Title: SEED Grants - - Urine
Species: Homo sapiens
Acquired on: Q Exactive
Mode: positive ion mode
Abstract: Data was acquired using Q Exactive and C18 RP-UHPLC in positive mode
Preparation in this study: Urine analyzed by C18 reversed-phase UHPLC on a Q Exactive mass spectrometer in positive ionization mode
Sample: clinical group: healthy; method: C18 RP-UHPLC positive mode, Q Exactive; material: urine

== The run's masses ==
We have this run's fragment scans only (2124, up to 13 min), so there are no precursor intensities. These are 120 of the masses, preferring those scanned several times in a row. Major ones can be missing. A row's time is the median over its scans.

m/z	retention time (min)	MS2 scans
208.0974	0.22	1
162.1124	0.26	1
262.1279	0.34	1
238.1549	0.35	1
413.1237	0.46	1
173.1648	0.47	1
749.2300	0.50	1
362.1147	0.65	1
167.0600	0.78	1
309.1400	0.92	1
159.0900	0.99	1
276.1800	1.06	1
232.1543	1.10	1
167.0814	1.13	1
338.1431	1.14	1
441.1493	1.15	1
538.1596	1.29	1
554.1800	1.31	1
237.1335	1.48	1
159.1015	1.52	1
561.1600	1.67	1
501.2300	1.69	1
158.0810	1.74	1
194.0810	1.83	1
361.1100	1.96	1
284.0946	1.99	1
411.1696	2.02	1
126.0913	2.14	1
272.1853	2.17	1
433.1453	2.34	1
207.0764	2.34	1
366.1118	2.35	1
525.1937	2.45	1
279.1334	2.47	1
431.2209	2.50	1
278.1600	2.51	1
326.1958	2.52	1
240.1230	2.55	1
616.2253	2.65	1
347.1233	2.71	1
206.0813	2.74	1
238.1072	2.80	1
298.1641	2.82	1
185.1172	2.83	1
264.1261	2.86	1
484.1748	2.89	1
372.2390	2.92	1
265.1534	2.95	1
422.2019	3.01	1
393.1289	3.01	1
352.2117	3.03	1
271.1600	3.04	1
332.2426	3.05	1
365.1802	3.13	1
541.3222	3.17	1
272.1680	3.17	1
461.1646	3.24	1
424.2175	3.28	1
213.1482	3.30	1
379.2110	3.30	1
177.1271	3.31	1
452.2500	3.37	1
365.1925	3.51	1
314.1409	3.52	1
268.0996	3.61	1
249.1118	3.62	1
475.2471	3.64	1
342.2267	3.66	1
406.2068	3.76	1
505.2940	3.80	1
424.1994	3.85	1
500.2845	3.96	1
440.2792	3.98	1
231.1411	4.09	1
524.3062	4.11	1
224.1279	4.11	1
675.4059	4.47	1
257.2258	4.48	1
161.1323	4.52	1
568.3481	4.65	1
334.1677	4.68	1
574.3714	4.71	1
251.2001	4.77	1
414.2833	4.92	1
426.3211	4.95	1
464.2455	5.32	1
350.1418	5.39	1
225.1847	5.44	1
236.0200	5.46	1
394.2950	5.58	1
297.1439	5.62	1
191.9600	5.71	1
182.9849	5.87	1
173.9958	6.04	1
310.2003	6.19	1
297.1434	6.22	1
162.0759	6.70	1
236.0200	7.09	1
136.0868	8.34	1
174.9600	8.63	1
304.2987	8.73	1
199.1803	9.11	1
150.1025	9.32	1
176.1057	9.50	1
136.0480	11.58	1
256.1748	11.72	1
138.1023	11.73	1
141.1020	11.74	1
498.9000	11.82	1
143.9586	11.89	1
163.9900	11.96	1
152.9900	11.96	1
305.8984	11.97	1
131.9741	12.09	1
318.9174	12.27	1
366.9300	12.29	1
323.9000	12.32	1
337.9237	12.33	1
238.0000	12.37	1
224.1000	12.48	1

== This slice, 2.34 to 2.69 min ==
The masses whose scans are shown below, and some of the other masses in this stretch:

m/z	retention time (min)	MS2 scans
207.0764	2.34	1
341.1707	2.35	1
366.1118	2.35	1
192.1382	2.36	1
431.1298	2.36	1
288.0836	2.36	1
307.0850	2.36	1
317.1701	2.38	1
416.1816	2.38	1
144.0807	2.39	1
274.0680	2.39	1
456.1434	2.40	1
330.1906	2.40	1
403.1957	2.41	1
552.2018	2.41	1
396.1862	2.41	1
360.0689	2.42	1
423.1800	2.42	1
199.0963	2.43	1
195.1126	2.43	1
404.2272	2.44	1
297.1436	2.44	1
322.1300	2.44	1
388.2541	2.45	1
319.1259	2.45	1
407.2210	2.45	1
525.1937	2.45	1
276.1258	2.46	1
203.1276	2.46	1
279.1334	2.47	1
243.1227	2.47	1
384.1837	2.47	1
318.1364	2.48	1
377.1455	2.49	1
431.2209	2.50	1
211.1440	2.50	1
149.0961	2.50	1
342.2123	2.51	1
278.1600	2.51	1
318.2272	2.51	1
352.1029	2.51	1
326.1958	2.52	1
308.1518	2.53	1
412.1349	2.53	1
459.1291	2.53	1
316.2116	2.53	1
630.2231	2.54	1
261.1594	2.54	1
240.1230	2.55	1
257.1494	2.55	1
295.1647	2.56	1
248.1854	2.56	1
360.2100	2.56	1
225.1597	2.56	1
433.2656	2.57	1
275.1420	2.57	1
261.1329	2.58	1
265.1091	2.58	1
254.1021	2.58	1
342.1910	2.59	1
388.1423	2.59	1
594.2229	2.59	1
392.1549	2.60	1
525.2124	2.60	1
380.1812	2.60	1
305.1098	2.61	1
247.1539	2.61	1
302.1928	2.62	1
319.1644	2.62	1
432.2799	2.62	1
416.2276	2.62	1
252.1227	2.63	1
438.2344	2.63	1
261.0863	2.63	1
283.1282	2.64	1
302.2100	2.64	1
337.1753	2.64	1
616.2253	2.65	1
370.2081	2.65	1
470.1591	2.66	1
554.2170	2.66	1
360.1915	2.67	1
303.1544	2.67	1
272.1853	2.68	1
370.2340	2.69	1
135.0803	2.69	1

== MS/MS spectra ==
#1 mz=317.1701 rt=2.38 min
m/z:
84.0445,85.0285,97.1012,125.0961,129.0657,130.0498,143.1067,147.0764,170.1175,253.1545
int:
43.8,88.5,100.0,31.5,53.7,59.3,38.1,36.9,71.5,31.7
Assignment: C14H25N2O6+; most likely C14H24N2O6 as [M+H]+. No structure assigned. Likely class: Carboxylic acids and derivatives.
Peak assignments: 253.1545 = C13H21N2O3+ (loss of CH2O2 + H2O); 170.1175 = C9H16NO2+ (loss of C5H9NO4); 147.0764 = C5H11N2O3+ (loss of C9H14O3); 143.1067 = C8H15O2+ (loss of C6H10N2O4); 130.0498 = C5H8NO3+ (loss of C9H17NO3); 129.0657 = C5H9N2O2+ (loss of C9H16O4); 125.0961 = C8H13O+ (loss of C6H12N2O5); 97.1012 = C7H13+; 85.0285 = C4H5O2+; 84.0445 = C4H6NO+

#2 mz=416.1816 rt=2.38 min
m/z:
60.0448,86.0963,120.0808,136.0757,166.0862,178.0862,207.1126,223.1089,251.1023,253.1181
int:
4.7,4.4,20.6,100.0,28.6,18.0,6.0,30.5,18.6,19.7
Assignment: Likely Tyr-Ser-Phe, NC(Cc1ccc(O)cc1)C(=O)NC(CO)C(=O)NC(Cc1ccccc1)C(=O)O or a close isomer (C21H25N3O6, [M+H]+).
Peak assignments: 253.1181 = C12H17N2O4+ (loss of C9H9NO2); 251.1023 = C12H15N2O4+ (loss of C9H11NO2); 207.1126 = C11H15N2O2+; 178.0862 = C10H12NO2+; 166.0862 = C9H12NO2+; 136.0757 = C8H10NO+; 120.0808 = C8H10N+; 86.0963 = C5H12N+; 60.0448 = C2H6NO+

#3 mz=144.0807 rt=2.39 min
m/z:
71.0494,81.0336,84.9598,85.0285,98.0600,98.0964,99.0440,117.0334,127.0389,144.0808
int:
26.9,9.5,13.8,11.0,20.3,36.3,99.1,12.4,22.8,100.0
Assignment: Ion formula probably C10H10N+. This spectrum alone may not be enough to confirm it. Some main peaks are unassigned, so the spectrum may be mixed.

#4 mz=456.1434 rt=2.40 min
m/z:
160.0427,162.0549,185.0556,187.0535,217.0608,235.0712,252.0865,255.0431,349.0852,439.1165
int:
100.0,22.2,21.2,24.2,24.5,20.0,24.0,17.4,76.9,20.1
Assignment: Ion formula probably C19H26N3O8S+.
Peak assignments: 439.1165 = C19H23N2O8S+ (loss of NH3); 349.0852 = C16H17N2O5S+ (loss of C3H9NO3); 255.0431 = C10H11N2O4S+; 252.0865 = C12H14NO5+; 235.0712 = C11H11N2O4+; 217.0608 = C11H9N2O3+; 185.0556 = C7H9N2O4+; 162.0549 = C9H8NO2+; 160.0427 = C6H10NO2S+

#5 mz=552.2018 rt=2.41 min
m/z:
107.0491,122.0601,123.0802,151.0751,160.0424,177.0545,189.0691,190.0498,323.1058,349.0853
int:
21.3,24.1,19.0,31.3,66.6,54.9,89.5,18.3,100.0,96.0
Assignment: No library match. No confident formula. By mass alone: 122.0601 C7H8NO+.

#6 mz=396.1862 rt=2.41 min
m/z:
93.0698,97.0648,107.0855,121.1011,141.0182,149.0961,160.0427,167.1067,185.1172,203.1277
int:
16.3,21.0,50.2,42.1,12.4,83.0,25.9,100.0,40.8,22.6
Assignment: C16H30NO10+; most likely C16H26O10 as [M+NH4]+. No structure assigned.
Peak assignments: 203.1277 = C10H19O4+ (loss of C6H11NO6); 185.1172 = C10H17O3+; 167.1067 = C10H15O2+; 149.0961 = C10H13O+; 141.0182 = C6H5O4+; 121.1011 = C9H13+; 107.0855 = C8H11+; 97.0648 = C6H9O+; 93.0698 = C7H9+

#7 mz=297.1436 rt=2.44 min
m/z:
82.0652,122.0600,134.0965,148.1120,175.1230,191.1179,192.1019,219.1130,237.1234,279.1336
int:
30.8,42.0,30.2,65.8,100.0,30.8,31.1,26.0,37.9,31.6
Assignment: C14H21N2O5+; most likely C14H20N2O5 as [M+H]+. No structure assigned.
Peak assignments: 279.1336 = C14H19N2O4+ (loss of H2O); 237.1234 = C12H17N2O3+ (loss of C2H4O2); 219.1130 = C12H15N2O2+ (loss of C2H6O3); 192.1019 = C11H14NO2+ (loss of C3H7NO3); 191.1179 = C11H15N2O+ (loss of C3H6O4); 175.1230 = C11H15N2+ (loss of C3H6O5); 148.1120 = C10H14N+ (loss of C4H7NO5); 134.0965 = C9H12N+ (loss of C5H9NO5); 122.0600 = C7H8NO+ (loss of C7H13NO4); 82.0652 = C5H8N+
Chance of each structure for C14H20N2O5 [M+H]+: CC(=O)NC(CCCCn1c(C=O)ccc1CO)C(=O)O (in silico) (7%); CC(=O)OCc1ccc(C=O)n1CCCCC(N)C(=O)O (in silico) (3%); something else (90%)

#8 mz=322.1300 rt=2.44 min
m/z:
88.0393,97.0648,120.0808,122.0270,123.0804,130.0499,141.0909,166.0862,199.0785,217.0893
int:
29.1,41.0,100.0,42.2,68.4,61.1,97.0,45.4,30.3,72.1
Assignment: C13H24NO6S+; most likely C13H23NO6S as [M+H]+. No structure assigned. Likely class: Carboxylic acids and derivatives.
Peak assignments: 217.0893 = C10H17O3S+ (loss of C3H7NO3); 199.0785 = C10H15O2S+ (loss of C3H9NO4); 166.0862 = C9H12NO2+; 141.0909 = C8H13O2+ (loss of C5H11NO4S); 130.0499 = C5H8NO3+ (loss of C8H16O3S); 123.0804 = C8H11O+ (loss of C5H13NO5S); 122.0270 = C3H8NO2S+; 120.0808 = C8H10N+; 97.0648 = C6H9O+; 88.0393 = C3H6NO2+

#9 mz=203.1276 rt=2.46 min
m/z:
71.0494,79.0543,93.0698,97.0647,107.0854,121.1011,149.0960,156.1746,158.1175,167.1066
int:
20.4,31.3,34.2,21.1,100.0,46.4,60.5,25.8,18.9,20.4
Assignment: C10H19O4+; most likely C10H18O4 as [M+H]+. No structure assigned.
Peak assignments: 167.1066 = C10H15O2+ (loss of 2 H2O); 149.0960 = C10H13O+ (loss of 3 H2O); 121.1011 = C9H13+; 107.0854 = C8H11+; 97.0647 = C6H9O+ (loss of C4H10O3); 93.0698 = C7H9+; 79.0543 = C6H7+; 71.0494 = C4H7O+ (loss of C6H12O3)

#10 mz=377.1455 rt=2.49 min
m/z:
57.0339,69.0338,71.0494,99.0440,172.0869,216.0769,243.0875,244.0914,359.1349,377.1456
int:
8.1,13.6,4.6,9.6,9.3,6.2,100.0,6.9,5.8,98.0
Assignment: Riboflavin, C17H20N4O6, [M+H]+, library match (level 2). SMILES Cc1cc2nc3c(O)nc(=O)nc-3n(CC(O)C(O)C(O)CO)c2cc1C.
Peak assignments: 377.1456 = C17H21N4O6+ precursor; 359.1349 = C17H19N4O5+ (loss of H2O); 216.0769 = C11H10N3O2+ (loss of C6H11NO4); 172.0869 = C10H10N3+; 99.0440 = C5H7O2+; 71.0494 = C4H7O+; 69.0338 = C4H5O+; 57.0339 = C3H5O+

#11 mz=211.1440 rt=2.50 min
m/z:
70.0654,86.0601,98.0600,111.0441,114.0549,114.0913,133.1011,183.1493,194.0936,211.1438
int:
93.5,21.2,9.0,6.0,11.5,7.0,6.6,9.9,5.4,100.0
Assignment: Likely Cyclo(proline-leucine), CC(C)CC1NC(=O)C2CCCN2C1=O or a close isomer (C11H18N2O2, [M+H]+).
Peak assignments: 211.1438 = C11H19N2O2+ precursor; 183.1493 = C10H19N2O+ (loss of CO); 133.1011 = C10H13+ (loss of CH6N2O2); 114.0913 = C6H12NO+ (loss of C5H7NO); 114.0549 = C5H8NO2+ (loss of C6H11N); 111.0441 = C6H7O2+ (loss of C5H12N2); 98.0600 = C5H8NO+ (loss of C6H11NO); 86.0601 = C4H8NO+ (loss of C7H11NO); 70.0654 = C4H8N+ (loss of C7H11NO2)

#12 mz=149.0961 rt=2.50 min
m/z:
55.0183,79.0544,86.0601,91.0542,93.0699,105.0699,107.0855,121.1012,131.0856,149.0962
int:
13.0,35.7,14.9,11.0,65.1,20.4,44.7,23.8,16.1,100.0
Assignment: The ion is C10H13O+.
Peak assignments: 149.0962 = C10H13O+ precursor; 131.0856 = C10H11+ (loss of H2O); 121.1012 = C9H13+ (loss of CO); 107.0855 = C8H11+ (loss of C2H2O); 105.0699 = C8H9+ (loss of C2H4O); 93.0699 = C7H9+ (loss of C3H4O); 91.0542 = C7H7+ (loss of C3H6O); 79.0544 = C6H7+ (loss of C4H6O); 55.0183 = C3H3O+ (loss of C7H10)

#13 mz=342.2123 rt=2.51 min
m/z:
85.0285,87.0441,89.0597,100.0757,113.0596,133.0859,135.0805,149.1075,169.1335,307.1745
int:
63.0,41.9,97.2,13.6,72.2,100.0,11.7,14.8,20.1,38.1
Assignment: C14H32NO8+; most likely C14H28O8 as [M+NH4]+. No structure assigned. Likely class: Organooxygen compounds.
Peak assignments: 307.1745 = C14H27O7+ (loss of H2O + NH3); 135.0805 = C9H11O+; 133.0859 = C6H13O3+; 113.0596 = C6H9O2+; 89.0597 = C4H9O2+; 87.0441 = C4H7O2+; 85.0285 = C4H5O2+

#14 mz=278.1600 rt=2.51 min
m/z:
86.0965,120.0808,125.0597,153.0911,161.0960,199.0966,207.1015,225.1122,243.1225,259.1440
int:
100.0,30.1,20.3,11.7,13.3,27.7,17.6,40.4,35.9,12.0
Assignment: The ion is C12H24NO6+.
Peak assignments: 243.1225 = C12H19O5+ (loss of H2O + NH3); 225.1122 = C12H17O4+ (loss of 2 H2O + NH3); 207.1015 = C12H15O3+; 199.0966 = C10H15O4+; 161.0960 = C11H13O+; 153.0911 = C9H13O2+; 125.0597 = C7H9O2+

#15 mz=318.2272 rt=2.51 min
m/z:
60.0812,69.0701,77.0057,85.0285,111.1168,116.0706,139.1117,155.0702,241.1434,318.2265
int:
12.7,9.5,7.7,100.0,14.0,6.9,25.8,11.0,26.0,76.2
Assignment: Level 3: CAR 9:0;O | C16H31NO5 | [M+H]+.
Peak assignments: 318.2265 = C16H32NO5+ precursor; 241.1434 = C13H21O4+; 155.0702 = C8H11O3+; 139.1117 = C9H15O+ (loss of C7H17NO4); 116.0706 = C5H10NO2+; 111.1168 = C8H15+; 85.0285 = C4H5O2+; 69.0701 = C5H9+; 60.0812 = C3H10N+

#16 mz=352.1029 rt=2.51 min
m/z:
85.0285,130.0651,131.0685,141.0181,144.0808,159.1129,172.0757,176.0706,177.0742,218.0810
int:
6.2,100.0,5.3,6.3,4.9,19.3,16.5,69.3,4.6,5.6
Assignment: C16H18NO8+; most likely C16H17NO8 as [M+H]+. No structure assigned.
Peak assignments: 218.0810 = C12H12NO3+ (loss of C4H6O5); 176.0706 = C10H10NO2+ (loss of C6H8O6); 172.0757 = C11H10NO+ (loss of C5H8O7); 144.0808 = C10H10N+; 141.0181 = C6H5O4+; 130.0651 = C9H8N+; 85.0285 = C4H5O2+
Chance of each structure for C16H17NO8 [M+H]+: O=C(O)Cc1cn(C2OC(C(=O)O)C(O)C(O)C2O)c2ccccc12 (in silico) (19%); Indolylacetylglucuronide, O=C(Cc1c[nH]c2ccccc12)OC1OC(C(=O)O)C(O)C(O)C1O (4%); something else (77%)

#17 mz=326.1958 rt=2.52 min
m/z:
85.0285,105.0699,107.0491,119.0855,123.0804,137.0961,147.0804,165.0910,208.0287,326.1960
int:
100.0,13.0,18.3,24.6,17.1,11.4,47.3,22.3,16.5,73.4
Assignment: [M+H]+ of CAR 10:3;O, C17H27NO5 (rule-based lipid annotation).
Peak assignments: 326.1960 = C17H28NO5+ precursor; 165.0910 = C10H13O2+ (loss of C7H15NO3); 147.0804 = C10H11O+ (loss of C7H17NO4); 137.0961 = C9H13O+ (loss of C8H15NO4); 123.0804 = C8H11O+; 119.0855 = C9H11+; 107.0491 = C7H7O+; 105.0699 = C8H9+; 85.0285 = C4H5O2+

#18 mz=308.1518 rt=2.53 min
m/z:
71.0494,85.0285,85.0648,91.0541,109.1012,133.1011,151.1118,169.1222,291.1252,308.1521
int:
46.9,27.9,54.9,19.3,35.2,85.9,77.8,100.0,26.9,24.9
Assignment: C13H26NO5S+; most likely C13H25NO5S as [M+H]+. No structure assigned. Likely class: Carboxylic acids and derivatives.
Peak assignments: 308.1521 = C13H26NO5S+ precursor; 291.1252 = C13H23O5S+ (loss of NH3); 169.1222 = C10H17O2+ (loss of C3H9NO3S); 151.1118 = C10H15O+; 133.1011 = C10H13+; 109.1012 = C8H13+ (loss of C5H13NO5S); 91.0541 = C7H7+; 85.0648 = C5H9O+; 85.0285 = C4H5O2+; 71.0494 = C4H7O+

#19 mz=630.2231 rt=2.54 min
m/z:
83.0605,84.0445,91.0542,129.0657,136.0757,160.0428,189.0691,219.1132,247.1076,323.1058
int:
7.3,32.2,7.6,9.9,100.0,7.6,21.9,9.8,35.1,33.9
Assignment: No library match. Tentative formulas, best first: C37H32N3O7+ 0.08. By mass alone: 136.0757 C8H10NO+, 129.0657 C5H9N2O2+, 91.0542 C7H7+, 84.0445 C4H6NO+, 83.0605 C4H7N2+.

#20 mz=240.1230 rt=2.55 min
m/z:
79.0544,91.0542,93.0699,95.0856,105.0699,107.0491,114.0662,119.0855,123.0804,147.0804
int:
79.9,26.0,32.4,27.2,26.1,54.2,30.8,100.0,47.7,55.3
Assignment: The ion is C12H18NO4+. Likely class: Carboxylic acids and derivatives.
Peak assignments: 147.0804 = C10H11O+ (loss of C2H7NO3); 123.0804 = C8H11O+ (loss of C4H7NO3); 119.0855 = C9H11+ (loss of C3H7NO4); 107.0491 = C7H7O+ (loss of C5H11NO3); 105.0699 = C8H9+ (loss of C4H9NO4); 95.0856 = C7H11+ (loss of C5H7NO4); 93.0699 = C7H9+ (loss of C5H9NO4); 91.0542 = C7H7+ (loss of C5H11NO4); 79.0544 = C6H7+ (loss of C6H11NO4)

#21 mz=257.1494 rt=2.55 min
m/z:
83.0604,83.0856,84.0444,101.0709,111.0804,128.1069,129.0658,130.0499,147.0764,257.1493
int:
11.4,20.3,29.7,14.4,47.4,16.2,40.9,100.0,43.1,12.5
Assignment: The ion is C12H21N2O4+.
Peak assignments: 257.1493 = C12H21N2O4+ precursor; 147.0764 = C5H11N2O3+ (loss of C7H10O); 130.0499 = C5H8NO3+ (loss of C7H13NO); 129.0658 = C5H9N2O2+ (loss of C7H12O2); 128.1069 = C7H14NO+ (loss of C5H7NO3); 111.0804 = C7H11O+ (loss of C5H10N2O3); 101.0709 = C4H9N2O+ (loss of C8H12O3); 84.0444 = C4H6NO+ (loss of C8H15NO3); 83.0856 = C6H11+ (loss of C6H10N2O4); 83.0604 = C4H7N2+ (loss of C8H14O4)

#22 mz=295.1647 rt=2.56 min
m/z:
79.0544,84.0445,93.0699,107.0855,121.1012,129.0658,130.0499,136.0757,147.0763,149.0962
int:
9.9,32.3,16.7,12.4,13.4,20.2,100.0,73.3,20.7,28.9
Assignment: C15H23N2O4+; most likely C15H22N2O4 as [M+H]+. No structure assigned. Likely class: Carboxylic acids and derivatives.
Peak assignments: 149.0962 = C10H13O+ (loss of C5H10N2O3); 147.0763 = C5H11N2O3+ (loss of C10H12O); 136.0757 = C8H10NO+ (loss of C7H13NO3); 130.0499 = C5H8NO3+ (loss of C10H15NO); 129.0658 = C5H9N2O2+ (loss of C10H14O2); 121.1012 = C9H13+ (loss of C6H10N2O4); 107.0855 = C8H11+ (loss of C7H12N2O4); 93.0699 = C7H9+; 84.0445 = C4H6NO+; 79.0544 = C6H7+

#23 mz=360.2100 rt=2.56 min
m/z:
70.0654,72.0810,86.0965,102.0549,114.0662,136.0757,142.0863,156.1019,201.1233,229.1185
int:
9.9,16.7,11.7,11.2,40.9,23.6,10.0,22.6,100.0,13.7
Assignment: C16H30N3O6+; most likely C16H29N3O6 as [M+H]+. No structure assigned.
Peak assignments: 229.1185 = C10H17N2O4+ (loss of C6H13NO2); 201.1233 = C9H17N2O3+ (loss of C7H13NO3); 156.1019 = C8H14NO2+; 142.0863 = C7H12NO2+; 136.0757 = C8H10NO+; 114.0662 = C4H8N3O+; 102.0549 = C4H8NO2+; 86.0965 = C5H12N+; 72.0810 = C4H10N+; 70.0654 = C4H8N+

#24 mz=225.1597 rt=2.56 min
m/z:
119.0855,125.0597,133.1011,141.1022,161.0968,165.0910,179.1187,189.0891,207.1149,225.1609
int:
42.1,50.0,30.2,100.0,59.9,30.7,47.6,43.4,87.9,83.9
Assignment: C12H21N2O2+; most likely C12H20N2O2 as [M+H]+. No structure assigned. A better scan would help confirm this.
Peak assignments: 225.1609 = C12H21N2O2+ precursor; 179.1187 = C10H15N2O+ (loss of C2H6O); 165.0910 = C10H13O2+ (loss of C2H8N2); 161.0968 = C11H13O+; 141.1022 = C7H13N2O+ (loss of C5H8O); 133.1011 = C10H13+ (loss of C2H8N2O2); 125.0597 = C7H9O2+ (loss of C5H12N2); 119.0855 = C9H11+ (loss of C3H10N2O2)

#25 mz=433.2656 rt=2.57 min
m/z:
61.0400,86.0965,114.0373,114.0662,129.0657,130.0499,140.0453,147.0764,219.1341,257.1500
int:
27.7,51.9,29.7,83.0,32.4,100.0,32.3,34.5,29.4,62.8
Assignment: C19H37N4O7+; most likely C19H36N4O7 as [M+H]+. No structure assigned. Likely class: Polypeptides.
Peak assignments: 257.1500 = C12H21N2O4+ (loss of C7H16N2O3); 219.1341 = C9H19N2O4+; 147.0764 = C5H11N2O3+; 140.0453 = C5H6N3O2+; 130.0499 = C5H8NO3+; 129.0657 = C5H9N2O2+; 114.0662 = C4H8N3O+; 86.0965 = C5H12N+

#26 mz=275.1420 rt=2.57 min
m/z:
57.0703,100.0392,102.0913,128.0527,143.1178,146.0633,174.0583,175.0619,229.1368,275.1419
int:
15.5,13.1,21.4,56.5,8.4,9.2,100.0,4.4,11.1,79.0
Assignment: Ion formula probably C12H23N2O3S+.
Peak assignments: 275.1419 = C12H23N2O3S+ precursor; 229.1368 = C11H21N2OS+ (loss of CH2O2); 174.0583 = C7H12NO2S+ (loss of C5H11NO); 146.0633 = C6H12NOS+ (loss of C6H11NO2); 143.1178 = C7H15N2O+ (loss of C5H8O2S); 128.0527 = C6H10NS+ (loss of C6H13NO3); 102.0913 = C5H12NO+ (loss of C7H11NO2S); 100.0392 = C4H6NO2+ (loss of C8H17NOS); 57.0703 = C4H9+

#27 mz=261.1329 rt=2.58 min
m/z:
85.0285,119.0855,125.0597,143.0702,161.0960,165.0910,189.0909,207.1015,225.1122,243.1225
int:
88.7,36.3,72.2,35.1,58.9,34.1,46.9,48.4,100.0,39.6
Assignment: C12H21O6+; most likely C12H20O6 as [M+H]+. No structure assigned.
Peak assignments: 243.1225 = C12H19O5+ (loss of H2O); 225.1122 = C12H17O4+ (loss of 2 H2O); 207.1015 = C12H15O3+ (loss of 3 H2O); 189.0909 = C12H13O2+; 165.0910 = C10H13O2+; 161.0960 = C11H13O+; 143.0702 = C7H11O3+ (loss of C5H10O3); 125.0597 = C7H9O2+ (loss of C5H12O4); 119.0855 = C9H11+; 85.0285 = C4H5O2+ (loss of C8H16O4)

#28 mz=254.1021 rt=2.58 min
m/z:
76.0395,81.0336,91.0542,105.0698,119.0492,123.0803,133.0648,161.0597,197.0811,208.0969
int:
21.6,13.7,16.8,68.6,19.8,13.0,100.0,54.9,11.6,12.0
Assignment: C12H16NO5+; most likely C12H15NO5 as [M+H]+. No structure assigned. Likely class: Carboxylic acids and derivatives.
Peak assignments: 208.0969 = C11H14NO3+ (loss of CH2O2); 197.0811 = C10H13O4+ (loss of C2H3NO); 161.0597 = C10H9O2+ (loss of C2H7NO3); 133.0648 = C9H9O+ (loss of C3H7NO4); 123.0803 = C8H11O+ (loss of C4H5NO4); 119.0492 = C8H7O+ (loss of C4H9NO4); 105.0698 = C8H9+ (loss of C4H7NO5); 91.0542 = C7H7+ (loss of C5H9NO5); 81.0336 = C5H5O+ (loss of C7H11NO4); 76.0395 = C2H6NO2+ (loss of C10H10O3)

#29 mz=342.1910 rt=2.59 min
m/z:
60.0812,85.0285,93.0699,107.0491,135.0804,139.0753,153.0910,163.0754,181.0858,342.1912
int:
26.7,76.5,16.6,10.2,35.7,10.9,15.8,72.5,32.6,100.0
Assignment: acylcarnitine; CAR 10:3;O2; C17H27NO6; [M+H]+.
Peak assignments: 342.1912 = C17H28NO6+ precursor; 181.0858 = C10H13O3+ (loss of C7H15NO3); 163.0754 = C10H11O2+ (loss of C7H17NO4); 153.0910 = C9H13O2+ (loss of C8H15NO4); 139.0753 = C8H11O2+; 135.0804 = C9H11O+; 107.0491 = C7H7O+; 93.0699 = C7H9+; 85.0285 = C4H5O2+; 60.0812 = C3H10N+

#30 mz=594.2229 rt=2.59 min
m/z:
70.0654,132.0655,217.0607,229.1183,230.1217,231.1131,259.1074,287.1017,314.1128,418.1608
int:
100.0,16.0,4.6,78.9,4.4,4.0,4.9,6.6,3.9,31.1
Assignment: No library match. Tentative formulas, best first: C34H32N3O7+ 0.09. By mass alone: 132.0655 C5H10NO3+, 70.0654 C4H8N+.

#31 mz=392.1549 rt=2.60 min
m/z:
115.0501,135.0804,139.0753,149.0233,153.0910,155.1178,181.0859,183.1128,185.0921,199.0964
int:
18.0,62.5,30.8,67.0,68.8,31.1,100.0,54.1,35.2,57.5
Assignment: C16H26NO10+; most likely C16H22O10 as [M+NH4]+. No structure assigned.
Peak assignments: 199.0964 = C10H15O4+ (loss of C6H11NO6); 181.0859 = C10H13O3+; 153.0910 = C9H13O2+; 149.0233 = C8H5O3+; 139.0753 = C8H11O2+; 135.0804 = C9H11O+

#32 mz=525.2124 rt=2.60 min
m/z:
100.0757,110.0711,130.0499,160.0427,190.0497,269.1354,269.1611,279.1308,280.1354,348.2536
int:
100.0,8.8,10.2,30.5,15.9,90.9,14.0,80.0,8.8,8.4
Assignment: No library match. No confident formula. By mass alone: 130.0499 C5H8NO3+, 110.0711 C5H8N3+.

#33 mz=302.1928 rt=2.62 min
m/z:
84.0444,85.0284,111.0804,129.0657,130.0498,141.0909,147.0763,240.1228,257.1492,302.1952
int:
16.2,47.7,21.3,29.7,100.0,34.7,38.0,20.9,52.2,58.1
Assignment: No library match. No confident formula. By mass alone: 85.0284 C4H5O2+, 84.0444 C4H6NO+.

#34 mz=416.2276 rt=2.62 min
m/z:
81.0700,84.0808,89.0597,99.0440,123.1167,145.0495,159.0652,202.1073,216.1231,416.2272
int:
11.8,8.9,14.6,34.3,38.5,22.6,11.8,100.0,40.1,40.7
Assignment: C20H34NO8+; most likely C20H33NO8 as [M+H]+. No structure assigned.
Peak assignments: 416.2272 = C20H34NO8+ precursor; 216.1231 = C10H18NO4+; 202.1073 = C9H16NO4+; 159.0652 = C7H11O4+; 145.0495 = C6H9O4+; 123.1167 = C9H15+; 99.0440 = C5H7O2+; 89.0597 = C4H9O2+; 84.0808 = C5H10N+; 81.0700 = C6H9+

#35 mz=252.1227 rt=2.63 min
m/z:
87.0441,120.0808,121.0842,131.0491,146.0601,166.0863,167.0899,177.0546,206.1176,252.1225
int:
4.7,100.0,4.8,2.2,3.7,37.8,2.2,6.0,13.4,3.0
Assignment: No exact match. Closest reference: 3-hydroxypentanoyl phenylalanine, CCC(O)CC(=O)NC(Cc1ccccc1)C(=O)O ([M+H]+ 266.1387), shifted by -14.0157 (-CH2). 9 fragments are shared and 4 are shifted. Formula C13H17NO4, [M+H]+. Probably one CH2 fewer (demethylated form or lower homolog); the site is not known.
Peak assignments: 252.1225 = C13H18NO4+ precursor; 206.1176 = C12H16NO2+ (loss of CH2O2); 166.0863 = C9H12NO2+ (loss of C4H6O2); 146.0601 = C9H8NO+ (loss of C4H10O3); 131.0491 = C9H7O+ (loss of C4H11NO3); 120.0808 = C8H10N+ (loss of C5H8O4); 87.0441 = C4H7O2+ (loss of C9H11NO2)

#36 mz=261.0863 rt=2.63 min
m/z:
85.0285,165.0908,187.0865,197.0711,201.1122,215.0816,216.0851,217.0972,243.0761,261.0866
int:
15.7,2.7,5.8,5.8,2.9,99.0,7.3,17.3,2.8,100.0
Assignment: C13H13N2O4+; most likely C13H12N2O4 as [M+H]+. No structure assigned.
Peak assignments: 261.0866 = C13H13N2O4+ precursor; 217.0972 = C12H13N2O2+ (loss of CO2); 215.0816 = C12H11N2O2+ (loss of CH2O2); 197.0711 = C12H9N2O+ (loss of CH2O2 + H2O); 187.0865 = C11H11N2O+ (loss of C2H2O3); 85.0285 = C4H5O2+ (loss of C9H8N2O2)
Chance of each structure for C13H12N2O4 [M+H]+: O=C(O)C1CC2=C3CC=CC=C3N=C2C(C(=O)O)N1 (12%); 2-[(2-oxo-1H-quinoline-4-carbonyl)amino]propanoic acid, CC(NC(=O)c1cc(=O)[nH]c2ccccc12)C(=O)O (6%); O=C(O)C1CCC2C(=O)Nc3ccccc3C(=O)N12 (in silico) (6%); something else (76%)

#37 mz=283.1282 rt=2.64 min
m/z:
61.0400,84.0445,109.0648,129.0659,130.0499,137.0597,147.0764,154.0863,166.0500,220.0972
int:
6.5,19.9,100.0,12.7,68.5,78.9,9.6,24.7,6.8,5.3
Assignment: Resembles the [M+H]+ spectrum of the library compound (CC=CC=CC(=O)NC(CCC(N)=O)C(=O)O, m/z 241.1183); the precursor differs by +C2H2O. 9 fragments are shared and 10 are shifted. Formula C13H18N2O5, [M+H]+. Treat the relationship as a lead only.
Peak assignments: 154.0863 = C8H12NO2+ (loss of C5H7NO3); 147.0764 = C5H11N2O3+ (loss of C8H8O2); 137.0597 = C8H9O2+ (loss of C5H10N2O3); 130.0499 = C5H8NO3+ (loss of C8H11NO2); 129.0659 = C5H9N2O2+ (loss of C8H10O3); 109.0648 = C7H9O+ (loss of C6H10N2O4); 84.0445 = C4H6NO+ (loss of C9H13NO4)

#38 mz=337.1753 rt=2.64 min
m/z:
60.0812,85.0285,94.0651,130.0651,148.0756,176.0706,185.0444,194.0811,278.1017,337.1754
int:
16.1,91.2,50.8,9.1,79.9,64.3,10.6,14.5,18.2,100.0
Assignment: C17H25N2O5+; most likely C17H24N2O5 as [M+H]+. No structure assigned.
Peak assignments: 337.1754 = C17H25N2O5+ precursor; 278.1017 = C14H16NO5+ (loss of C3H9N); 194.0811 = C10H12NO3+ (loss of C7H13NO2); 185.0444 = C8H9O5+ (loss of C9H16N2); 176.0706 = C10H10NO2+ (loss of C7H15NO3); 148.0756 = C9H10NO+ (loss of C8H15NO4); 130.0651 = C9H8N+; 94.0651 = C6H8N+; 85.0285 = C4H5O2+; 60.0812 = C3H10N+
Chance of each structure for C17H24N2O5 [M+H]+: C[N+](C)(C)CC(CC(=O)[O-])OC(=O)CCC(=O)Nc1ccccc1 (in silico) (22%); something else (78%)

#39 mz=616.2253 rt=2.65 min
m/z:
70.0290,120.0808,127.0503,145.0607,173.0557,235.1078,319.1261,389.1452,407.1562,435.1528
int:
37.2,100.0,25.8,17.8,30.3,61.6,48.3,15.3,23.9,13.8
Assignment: C28H34N5O11+; most likely C28H33N5O11 as [M+H]+. No structure assigned. Likely class: Polypeptides.
Peak assignments: 235.1078 = C12H15N2O3+; 173.0557 = C6H9N2O4+; 145.0607 = C5H9N2O3+; 127.0503 = C5H7N2O2+; 120.0808 = C8H10N+; 70.0290 = C3H4NO+
Chance of each structure for C28H33N5O11 [M+H]+: NC(CC(=O)O)C(=O)NCC(=O)NC(CC(=O)O)C(=O)NC(Cc1ccccc1)C(=O)NC(Cc1ccc(O)cc1)C(=O)O (in silico) (21%); something else (79%)

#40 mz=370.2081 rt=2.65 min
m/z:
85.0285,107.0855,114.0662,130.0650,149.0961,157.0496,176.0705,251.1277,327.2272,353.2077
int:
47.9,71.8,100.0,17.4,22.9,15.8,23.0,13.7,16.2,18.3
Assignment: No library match. No confident formula. By mass alone: 149.0961 C10H13O+, 130.0650 C9H8N+, 107.0855 C8H11+, 85.0285 C4H5O2+.

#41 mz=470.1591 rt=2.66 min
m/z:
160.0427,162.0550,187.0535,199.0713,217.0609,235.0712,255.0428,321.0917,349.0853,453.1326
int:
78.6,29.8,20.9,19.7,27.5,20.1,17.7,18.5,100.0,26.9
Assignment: Ion formula probably C20H28N3O8S+.
Peak assignments: 453.1326 = C20H25N2O8S+ (loss of NH3); 349.0853 = C16H17N2O5S+ (loss of C4H11NO3); 321.0917 = C15H17N2O4S+ (loss of C5H11NO4); 235.0712 = C11H11N2O4+; 217.0609 = C11H9N2O3+; 199.0713 = C8H11N2O4+; 162.0550 = C9H8NO2+; 160.0427 = C6H10NO2S+

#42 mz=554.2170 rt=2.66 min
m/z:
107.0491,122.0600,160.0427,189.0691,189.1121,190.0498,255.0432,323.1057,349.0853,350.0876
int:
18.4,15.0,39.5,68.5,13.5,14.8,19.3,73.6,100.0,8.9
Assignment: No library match. No confident formula. By mass alone: 122.0600 C7H8NO+.

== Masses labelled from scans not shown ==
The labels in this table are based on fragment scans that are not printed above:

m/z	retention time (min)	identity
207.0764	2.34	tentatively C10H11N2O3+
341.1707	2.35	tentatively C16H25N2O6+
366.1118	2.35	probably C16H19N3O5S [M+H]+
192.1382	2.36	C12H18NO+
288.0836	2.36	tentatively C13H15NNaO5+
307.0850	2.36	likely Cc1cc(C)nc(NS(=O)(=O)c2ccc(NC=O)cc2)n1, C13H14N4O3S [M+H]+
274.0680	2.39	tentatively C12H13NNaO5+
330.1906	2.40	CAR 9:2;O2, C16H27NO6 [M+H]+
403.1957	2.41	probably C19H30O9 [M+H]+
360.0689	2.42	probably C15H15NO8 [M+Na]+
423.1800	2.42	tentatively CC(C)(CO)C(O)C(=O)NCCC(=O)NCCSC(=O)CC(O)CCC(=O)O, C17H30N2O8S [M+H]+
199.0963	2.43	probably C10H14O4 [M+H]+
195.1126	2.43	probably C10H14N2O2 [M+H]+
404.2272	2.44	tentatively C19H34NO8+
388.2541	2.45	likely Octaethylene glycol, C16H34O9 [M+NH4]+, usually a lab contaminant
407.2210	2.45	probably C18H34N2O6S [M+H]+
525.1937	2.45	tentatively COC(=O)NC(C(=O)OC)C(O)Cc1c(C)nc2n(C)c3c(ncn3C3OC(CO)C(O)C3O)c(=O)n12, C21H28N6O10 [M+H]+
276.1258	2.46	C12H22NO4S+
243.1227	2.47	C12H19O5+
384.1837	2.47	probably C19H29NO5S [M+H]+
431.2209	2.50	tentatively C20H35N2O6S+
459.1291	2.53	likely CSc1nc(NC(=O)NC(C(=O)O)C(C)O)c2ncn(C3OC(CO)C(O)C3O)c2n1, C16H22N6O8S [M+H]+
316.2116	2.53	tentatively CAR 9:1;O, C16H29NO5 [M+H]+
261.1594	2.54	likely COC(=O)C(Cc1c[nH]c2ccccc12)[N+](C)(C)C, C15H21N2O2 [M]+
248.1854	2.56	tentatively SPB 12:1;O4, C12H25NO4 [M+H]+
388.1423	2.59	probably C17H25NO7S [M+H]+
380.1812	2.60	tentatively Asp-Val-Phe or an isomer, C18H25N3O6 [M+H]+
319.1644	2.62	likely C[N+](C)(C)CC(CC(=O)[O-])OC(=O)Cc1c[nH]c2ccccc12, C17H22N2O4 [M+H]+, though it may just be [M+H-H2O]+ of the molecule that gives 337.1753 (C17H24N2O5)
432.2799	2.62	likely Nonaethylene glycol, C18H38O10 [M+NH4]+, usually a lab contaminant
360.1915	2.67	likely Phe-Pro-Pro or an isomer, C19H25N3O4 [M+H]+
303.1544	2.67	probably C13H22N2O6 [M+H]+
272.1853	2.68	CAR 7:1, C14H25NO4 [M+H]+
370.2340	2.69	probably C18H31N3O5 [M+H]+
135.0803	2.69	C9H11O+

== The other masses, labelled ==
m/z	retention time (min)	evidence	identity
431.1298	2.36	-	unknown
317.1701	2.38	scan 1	probably C14H24N2O6 [M+H]+
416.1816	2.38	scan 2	likely Tyr-Ser-Phe or an isomer, C21H25N3O6 [M+H]+
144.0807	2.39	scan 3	tentatively C10H10N+ (the spectrum may be mixed)
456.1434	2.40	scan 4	tentatively C19H26N3O8S+
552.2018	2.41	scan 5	unknown
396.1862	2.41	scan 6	probably C16H26O10 [M+NH4]+
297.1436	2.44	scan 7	probably C14H20N2O5 [M+H]+
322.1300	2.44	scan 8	probably C13H23NO6S [M+H]+
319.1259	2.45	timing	probably [M+Na]+ of the molecule that gives 297.1436 (C14H20N2O5)
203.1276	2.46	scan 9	probably C10H18O4 [M+H]+
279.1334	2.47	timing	probably [M+H-H2O]+ of the molecule that gives 297.1436 (C14H20N2O5)
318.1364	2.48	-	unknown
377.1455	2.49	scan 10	putatively Riboflavin, C17H20N4O6 [M+H]+
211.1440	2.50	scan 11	likely Cyclo(proline-leucine) or an isomer, C11H18N2O2 [M+H]+
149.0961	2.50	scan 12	C10H13O+
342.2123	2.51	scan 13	probably C14H28O8 [M+NH4]+
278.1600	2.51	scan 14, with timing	probably [M+NH4]+ of the molecule that gives 261.1329 (C12H20O6)
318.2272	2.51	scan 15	CAR 9:0;O, C16H31NO5 [M+H]+
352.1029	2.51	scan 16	probably C16H17NO8 [M+H]+
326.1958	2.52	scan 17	CAR 10:3;O, C17H27NO5 [M+H]+
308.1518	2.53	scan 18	probably C13H25NO5S [M+H]+
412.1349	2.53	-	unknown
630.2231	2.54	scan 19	unknown
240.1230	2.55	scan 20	C12H18NO4+
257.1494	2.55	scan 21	C12H21N2O4+
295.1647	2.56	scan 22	probably C15H22N2O4 [M+H]+
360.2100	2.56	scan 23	probably C16H29N3O6 [M+H]+
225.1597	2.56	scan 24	probably C12H20N2O2 [M+H]+
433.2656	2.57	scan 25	probably C19H36N4O7 [M+H]+
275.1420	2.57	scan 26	tentatively C12H23N2O3S+
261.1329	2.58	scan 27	probably C12H20O6 [M+H]+
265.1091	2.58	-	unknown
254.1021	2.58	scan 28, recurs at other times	probably C12H15NO5 [M+H]+ (perhaps background, or a peak's tail)
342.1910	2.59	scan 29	CAR 10:3;O2, C17H27NO6 [M+H]+, though it lies in a PEG-type series
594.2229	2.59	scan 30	unknown
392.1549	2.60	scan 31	probably C16H22O10 [M+NH4]+
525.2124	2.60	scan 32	unknown
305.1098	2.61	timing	probably [M+Na]+ of the molecule that gives 283.1282 (C13H18N2O5)
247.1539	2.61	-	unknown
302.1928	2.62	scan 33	unknown
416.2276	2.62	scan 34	probably C20H33NO8 [M+H]+
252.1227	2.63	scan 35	probably C13H17NO4 [M+H]+
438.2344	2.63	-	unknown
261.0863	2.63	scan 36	probably C13H12N2O4 [M+H]+
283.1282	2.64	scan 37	probably C13H18N2O5 [M+H]+
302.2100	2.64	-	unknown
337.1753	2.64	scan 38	probably C17H24N2O5 [M+H]+
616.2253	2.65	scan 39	probably C28H33N5O11 [M+H]+
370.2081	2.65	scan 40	unknown
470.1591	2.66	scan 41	tentatively C20H28N3O8S+
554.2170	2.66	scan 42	unknown

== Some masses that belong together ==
- At 2.44 min, 3 masses probably come from one molecule, C14H20N2O5: 297.1436 [M+H]+, 319.1259 [M+Na]+ and 279.1334 [M+H-H2O]+.
- At 2.58 min, 2 masses probably come from one molecule, C12H20O6: 261.1329 [M+H]+ and 278.1600 [M+NH4]+.
- At 2.64 min, 2 masses probably come from one molecule, C13H18N2O5: 283.1282 [M+H]+ and 305.1098 [M+Na]+.